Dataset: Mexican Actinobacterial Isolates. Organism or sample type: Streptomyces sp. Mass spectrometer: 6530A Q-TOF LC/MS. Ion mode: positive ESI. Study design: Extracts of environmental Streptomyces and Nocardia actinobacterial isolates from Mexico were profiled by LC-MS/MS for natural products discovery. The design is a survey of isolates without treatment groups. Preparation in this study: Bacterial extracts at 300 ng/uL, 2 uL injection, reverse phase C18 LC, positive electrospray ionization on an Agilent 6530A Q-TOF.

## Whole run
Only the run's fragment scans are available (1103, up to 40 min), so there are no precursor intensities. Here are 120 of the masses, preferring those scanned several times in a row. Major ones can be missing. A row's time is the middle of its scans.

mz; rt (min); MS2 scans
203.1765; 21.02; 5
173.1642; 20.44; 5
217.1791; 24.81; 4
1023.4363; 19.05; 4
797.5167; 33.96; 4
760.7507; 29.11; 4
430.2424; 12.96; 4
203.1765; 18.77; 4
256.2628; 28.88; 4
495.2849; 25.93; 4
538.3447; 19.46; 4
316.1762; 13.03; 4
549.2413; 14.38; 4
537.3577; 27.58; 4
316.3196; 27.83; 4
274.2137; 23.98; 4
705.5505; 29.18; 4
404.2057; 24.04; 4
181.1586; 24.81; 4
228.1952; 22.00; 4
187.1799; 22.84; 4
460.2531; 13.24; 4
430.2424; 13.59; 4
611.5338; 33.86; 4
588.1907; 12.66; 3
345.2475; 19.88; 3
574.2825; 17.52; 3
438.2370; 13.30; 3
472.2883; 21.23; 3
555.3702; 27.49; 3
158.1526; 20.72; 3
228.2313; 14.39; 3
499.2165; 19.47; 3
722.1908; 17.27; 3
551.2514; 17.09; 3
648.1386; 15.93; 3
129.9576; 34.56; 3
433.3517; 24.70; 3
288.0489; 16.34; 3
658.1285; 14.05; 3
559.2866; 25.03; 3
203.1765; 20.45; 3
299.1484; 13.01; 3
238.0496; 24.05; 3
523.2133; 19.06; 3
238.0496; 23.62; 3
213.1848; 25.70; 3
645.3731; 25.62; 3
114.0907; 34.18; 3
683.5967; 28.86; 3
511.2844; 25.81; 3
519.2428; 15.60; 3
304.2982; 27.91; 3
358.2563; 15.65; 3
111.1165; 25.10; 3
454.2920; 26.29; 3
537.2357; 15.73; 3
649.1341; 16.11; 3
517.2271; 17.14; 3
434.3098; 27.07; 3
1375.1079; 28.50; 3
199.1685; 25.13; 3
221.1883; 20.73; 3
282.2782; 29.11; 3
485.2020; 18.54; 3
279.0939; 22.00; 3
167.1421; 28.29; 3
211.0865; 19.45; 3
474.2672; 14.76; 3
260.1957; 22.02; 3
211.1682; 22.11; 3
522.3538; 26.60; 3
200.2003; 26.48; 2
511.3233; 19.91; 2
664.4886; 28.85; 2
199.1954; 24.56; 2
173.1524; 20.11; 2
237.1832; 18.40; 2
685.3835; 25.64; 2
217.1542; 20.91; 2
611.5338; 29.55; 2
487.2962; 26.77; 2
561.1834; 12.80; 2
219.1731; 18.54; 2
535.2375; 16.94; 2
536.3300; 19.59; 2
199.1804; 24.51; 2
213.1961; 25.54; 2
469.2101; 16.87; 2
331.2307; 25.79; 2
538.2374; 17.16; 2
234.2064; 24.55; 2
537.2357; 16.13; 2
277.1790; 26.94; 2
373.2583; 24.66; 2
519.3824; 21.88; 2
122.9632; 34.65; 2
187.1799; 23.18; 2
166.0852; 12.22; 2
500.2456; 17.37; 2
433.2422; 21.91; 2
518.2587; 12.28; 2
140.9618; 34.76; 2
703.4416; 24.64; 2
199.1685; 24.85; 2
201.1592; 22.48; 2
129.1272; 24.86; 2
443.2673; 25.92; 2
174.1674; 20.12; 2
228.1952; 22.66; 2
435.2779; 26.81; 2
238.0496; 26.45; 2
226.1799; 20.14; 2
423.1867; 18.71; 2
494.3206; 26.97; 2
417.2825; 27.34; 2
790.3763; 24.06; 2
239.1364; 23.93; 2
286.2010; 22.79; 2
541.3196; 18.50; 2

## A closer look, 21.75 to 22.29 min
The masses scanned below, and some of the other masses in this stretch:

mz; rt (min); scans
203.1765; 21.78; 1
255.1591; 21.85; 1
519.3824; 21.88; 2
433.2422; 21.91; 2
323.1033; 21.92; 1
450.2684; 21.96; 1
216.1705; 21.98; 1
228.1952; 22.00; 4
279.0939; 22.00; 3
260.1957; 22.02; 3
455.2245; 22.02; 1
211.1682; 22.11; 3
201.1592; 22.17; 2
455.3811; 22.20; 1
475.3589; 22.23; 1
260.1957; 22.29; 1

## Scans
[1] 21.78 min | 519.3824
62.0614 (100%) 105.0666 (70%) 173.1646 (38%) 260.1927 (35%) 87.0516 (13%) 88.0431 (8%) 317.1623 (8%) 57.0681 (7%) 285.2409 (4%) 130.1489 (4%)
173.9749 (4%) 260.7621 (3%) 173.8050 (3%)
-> By mass alone: 62.0614 C2H8NO+, 57.0681 C4H9+.

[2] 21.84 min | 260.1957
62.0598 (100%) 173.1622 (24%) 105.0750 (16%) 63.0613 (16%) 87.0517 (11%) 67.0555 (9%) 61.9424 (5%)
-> By mass alone: 67.0555 C5H7+, 62.0598 C2H8NO+.

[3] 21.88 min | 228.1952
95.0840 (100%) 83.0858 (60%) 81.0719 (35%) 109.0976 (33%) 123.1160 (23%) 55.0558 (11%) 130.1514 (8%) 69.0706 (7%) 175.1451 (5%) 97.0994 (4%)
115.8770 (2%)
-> Ion formula C13H26NO2+; adduct and structure open. A better scan would help confirm this.
Peak assignments:
- 55.0558 C4H7+
- 69.0706 C5H9+
- 83.0858 C6H11+
- 95.0840 C7H11+
- 97.0994 C7H13+
- 123.1160 C9H15+

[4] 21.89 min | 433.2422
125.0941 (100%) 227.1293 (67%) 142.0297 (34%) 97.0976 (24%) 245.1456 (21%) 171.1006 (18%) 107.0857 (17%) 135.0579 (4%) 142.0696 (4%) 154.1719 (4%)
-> Tentative composition C21H37O9+.
Peak assignments:
- 107.0857 C8H11+
- 125.0941 C8H13O+
- 171.1006 C9H15O3+
- 227.1293 C12H19O4+

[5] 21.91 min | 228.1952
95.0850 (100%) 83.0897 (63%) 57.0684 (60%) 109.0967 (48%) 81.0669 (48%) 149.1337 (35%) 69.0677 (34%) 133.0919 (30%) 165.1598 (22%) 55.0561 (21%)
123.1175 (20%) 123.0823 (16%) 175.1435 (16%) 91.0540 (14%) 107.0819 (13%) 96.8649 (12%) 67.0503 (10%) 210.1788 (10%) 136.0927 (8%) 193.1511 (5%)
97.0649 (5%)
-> Ion formula C13H26NO2+; adduct and structure open. A better scan would help confirm this. Some main peaks are unassigned, so the spectrum may be mixed.

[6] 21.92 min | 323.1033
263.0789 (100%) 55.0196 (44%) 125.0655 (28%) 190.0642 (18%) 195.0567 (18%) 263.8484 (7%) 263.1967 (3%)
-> Likely formula C18H14N2O4 ([M+H]+, ion C18H15N2O4+). A better scan would help confirm this.
Peak assignments:
- 55.0196 C3H3O+
- 190.0642 C14H8N+
- 195.0567 C12H7N2O+
- 263.0789 C16H11N2O2+ loss of C2H4O2

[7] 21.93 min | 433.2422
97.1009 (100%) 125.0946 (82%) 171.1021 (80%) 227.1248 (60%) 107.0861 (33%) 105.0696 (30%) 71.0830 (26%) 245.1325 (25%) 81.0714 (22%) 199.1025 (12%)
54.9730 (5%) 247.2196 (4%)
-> Tentative composition C21H37O9+.
Peak assignments:
- 81.0714 C6H9+
- 97.1009 C7H13+
- 105.0696 C8H9+
- 107.0861 C8H11+
- 125.0946 C8H13O+
- 171.1021 C9H15O3+
- 227.1248 C12H19O4+

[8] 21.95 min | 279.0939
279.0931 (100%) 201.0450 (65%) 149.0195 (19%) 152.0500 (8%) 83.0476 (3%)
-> [M+H]+ of C18H15OP, probably Triphenylphosphine oxide, O=P(c1ccccc1)(c1ccccc1)c1ccccc1.
Ranked candidates for C18H15OP [M+H]+:
- Triphenylphosphine oxide, O=P(c1ccccc1)(c1ccccc1)c1ccccc1 (0.90)
- not listed (0.10)
Peak assignments:
- 201.0450 C12H10OP+ from *P(=O)(c1ccccc1)c1ccccc1
- 279.0931 precursor

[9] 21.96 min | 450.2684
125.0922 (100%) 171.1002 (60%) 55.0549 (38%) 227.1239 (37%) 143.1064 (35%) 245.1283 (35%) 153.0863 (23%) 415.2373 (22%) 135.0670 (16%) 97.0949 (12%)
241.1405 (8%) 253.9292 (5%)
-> Tentative composition C21H40NO9+. A better scan would help confirm this. Some main peaks are unassigned, so the spectrum may be mixed.

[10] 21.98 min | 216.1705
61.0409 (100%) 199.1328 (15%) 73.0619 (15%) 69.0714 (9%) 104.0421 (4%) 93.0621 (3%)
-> By mass alone: 69.0714 C5H9+. Formula candidates: C10H22N3O2+, score 0.38.

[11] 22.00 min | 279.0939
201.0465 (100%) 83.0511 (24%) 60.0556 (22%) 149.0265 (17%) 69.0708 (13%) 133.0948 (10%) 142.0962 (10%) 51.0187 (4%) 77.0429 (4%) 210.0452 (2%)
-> [M+H]+ of C18H15OP; best candidate, uncertain: Triphenylphosphine oxide, O=P(c1ccccc1)(c1ccccc1)c1ccccc1.
Ranked candidates for C18H15OP [M+H]+:
- Triphenylphosphine oxide, O=P(c1ccccc1)(c1ccccc1)c1ccccc1 (0.69)
- not listed (0.31)
Peak assignments:
- 201.0465 C12H10OP+ loss of C6H6

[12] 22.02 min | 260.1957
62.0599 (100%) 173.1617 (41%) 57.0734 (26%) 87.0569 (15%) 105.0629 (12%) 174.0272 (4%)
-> By mass alone: 87.0569 C3H7N2O+, 62.0599 C2H8NO+.

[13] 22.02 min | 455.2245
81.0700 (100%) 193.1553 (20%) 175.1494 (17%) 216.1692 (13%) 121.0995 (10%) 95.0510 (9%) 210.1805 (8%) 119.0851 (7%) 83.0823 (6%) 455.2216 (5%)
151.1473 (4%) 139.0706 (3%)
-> Tentative composition C21H36NaO9+.
Peak assignments:
- 81.0700 C6H9+
- 119.0851 C9H11+
- 175.1494 C13H19+
- 193.1553 C11H22NaO+
- 455.2216 precursor

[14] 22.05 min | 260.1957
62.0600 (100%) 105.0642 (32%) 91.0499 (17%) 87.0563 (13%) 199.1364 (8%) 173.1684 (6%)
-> By mass alone: 105.0642 C3H9N2O2+, 87.0563 C3H7N2O+, 62.0600 C2H8NO+. Formula candidates: C12H26N3O3+, score 0.40.

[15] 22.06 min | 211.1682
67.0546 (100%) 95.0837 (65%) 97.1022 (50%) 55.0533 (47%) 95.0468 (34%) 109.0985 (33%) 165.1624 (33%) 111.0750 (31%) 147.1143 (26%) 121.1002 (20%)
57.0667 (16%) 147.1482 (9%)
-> Likely formula C13H22O2 ([M+H]+, ion C13H23O2+).
Peak assignments:
- 55.0533 C4H7+
- 67.0546 C5H7+
- 95.0837 C7H11+
- 97.1022 C7H13+
- 121.1002 C9H13+ loss of C4H10O2
- 165.1624 C12H21+ loss of CH2O2

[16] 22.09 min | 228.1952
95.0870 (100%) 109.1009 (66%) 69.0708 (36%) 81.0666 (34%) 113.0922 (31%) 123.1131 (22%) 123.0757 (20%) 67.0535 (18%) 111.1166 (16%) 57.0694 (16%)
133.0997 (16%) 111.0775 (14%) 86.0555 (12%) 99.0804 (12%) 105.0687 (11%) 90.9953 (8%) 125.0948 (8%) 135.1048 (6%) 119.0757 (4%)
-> Ion formula C13H26NO2+; adduct and structure open.
Peak assignments:
- 57.0694 C4H9+
- 67.0535 C5H7+
- 69.0708 C5H9+
- 95.0870 C7H11+
- 99.0804 C6H11O+
- 105.0687 C8H9+
- 109.1009 C8H13+
- 111.1166 C8H15+
- 125.0948 C8H13O+
- 133.0997 C10H13+

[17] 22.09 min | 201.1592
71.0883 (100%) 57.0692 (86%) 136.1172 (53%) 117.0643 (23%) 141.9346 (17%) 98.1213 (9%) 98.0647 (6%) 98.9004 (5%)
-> Tentative composition C10H21N2O2+. Some main peaks are unassigned, so the spectrum may be mixed.

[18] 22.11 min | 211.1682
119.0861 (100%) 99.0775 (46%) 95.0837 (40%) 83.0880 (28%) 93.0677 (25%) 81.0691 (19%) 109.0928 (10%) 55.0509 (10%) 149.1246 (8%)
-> Tentative composition C13H23O2+. A better scan would help confirm this. Some main peaks are unassigned, so the spectrum may be mixed.

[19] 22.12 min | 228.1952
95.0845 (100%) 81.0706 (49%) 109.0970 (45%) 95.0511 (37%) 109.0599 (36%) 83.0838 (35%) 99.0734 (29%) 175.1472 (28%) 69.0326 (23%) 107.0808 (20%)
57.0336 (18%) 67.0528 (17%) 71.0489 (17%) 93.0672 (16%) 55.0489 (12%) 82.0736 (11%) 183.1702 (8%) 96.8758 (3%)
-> Ion formula C13H26NO2+; adduct and structure open.
Peak assignments:
- 57.0336 C3H5O+
- 67.0528 C5H7+
- 69.0326 C4H5O+
- 71.0489 C4H7O+
- 81.0706 C6H9+
- 83.0838 C6H11+
- 95.0845 C7H11+
- 175.1472 C13H19+ loss of 2 H2O + NH3

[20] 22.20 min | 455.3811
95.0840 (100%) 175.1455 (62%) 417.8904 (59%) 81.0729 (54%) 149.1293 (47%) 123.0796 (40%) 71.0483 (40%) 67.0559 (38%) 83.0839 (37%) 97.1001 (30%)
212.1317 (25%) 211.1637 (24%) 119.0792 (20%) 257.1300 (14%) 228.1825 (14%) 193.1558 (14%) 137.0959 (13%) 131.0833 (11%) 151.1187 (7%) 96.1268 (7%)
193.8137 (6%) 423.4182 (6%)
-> By mass alone: 97.1001 C7H13+, 83.0839 C6H11+, 67.0559 C5H7+.

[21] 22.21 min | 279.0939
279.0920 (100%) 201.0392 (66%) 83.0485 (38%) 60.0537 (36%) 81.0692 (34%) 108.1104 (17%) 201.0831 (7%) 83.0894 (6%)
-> Tentative composition C18H16OP+. A better scan would help confirm this.

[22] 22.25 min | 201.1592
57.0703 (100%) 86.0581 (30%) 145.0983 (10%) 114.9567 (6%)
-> Tentative composition C10H21N2O2+.
Ranked candidates for C10H20N2O2 [M+H]+:
- Valrocemide, CCCC(CCC)C(=O)NCC(N)=O (0.37)
- not listed (0.63)
Peak assignments:
- 57.0703 C4H9+
- 86.0581 C4H8NO+
- 145.0983 C6H13N2O2+ loss of C4H8

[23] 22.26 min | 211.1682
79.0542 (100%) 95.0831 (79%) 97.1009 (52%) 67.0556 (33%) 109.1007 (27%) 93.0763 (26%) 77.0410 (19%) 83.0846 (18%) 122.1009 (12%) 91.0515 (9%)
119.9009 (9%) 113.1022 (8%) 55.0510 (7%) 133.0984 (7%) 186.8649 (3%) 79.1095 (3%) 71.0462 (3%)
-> Likely formula C13H22O2 ([M+H]+, ion C13H23O2+).
Ranked candidates for C13H22O2 [M+H]+:
- Bornyl propanoate, CCC(=O)OC1CC2CCC1(C)C2(C)C (0.38)
- Harzianumol E, C=CC=CCCC(O)C(O)CCC=CC (0.06)
- Terpinen 4-propionate, CCC(=O)OC1(C(C)C)CC=C(C)CC1 (0.04)
- not listed (0.52)
Peak assignments:
- 67.0556 C5H7+
- 79.0542 C6H7+
- 83.0846 C6H11+
- 97.1009 C7H13+
- 109.1007 C8H13+

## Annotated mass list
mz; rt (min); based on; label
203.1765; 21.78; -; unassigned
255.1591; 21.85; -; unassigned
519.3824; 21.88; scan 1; unassigned
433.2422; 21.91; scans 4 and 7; tentatively C21H37O9+
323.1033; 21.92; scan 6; probably C18H14N2O4 [M+H]+
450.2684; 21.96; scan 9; tentatively C21H40NO9+ (the spectrum may be mixed)
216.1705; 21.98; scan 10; unassigned
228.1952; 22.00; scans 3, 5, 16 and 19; probably C13H26NO2+
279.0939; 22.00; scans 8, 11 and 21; likely Triphenylphosphine oxide, C18H15OP [M+H]+, usually a lab contaminant
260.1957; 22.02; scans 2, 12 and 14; unassigned
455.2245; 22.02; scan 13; tentatively C21H36NaO9+
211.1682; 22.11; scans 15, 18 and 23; probably C13H22O2 [M+H]+
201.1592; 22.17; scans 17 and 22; tentatively C10H21N2O2+ (the spectrum may be mixed)
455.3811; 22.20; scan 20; unassigned
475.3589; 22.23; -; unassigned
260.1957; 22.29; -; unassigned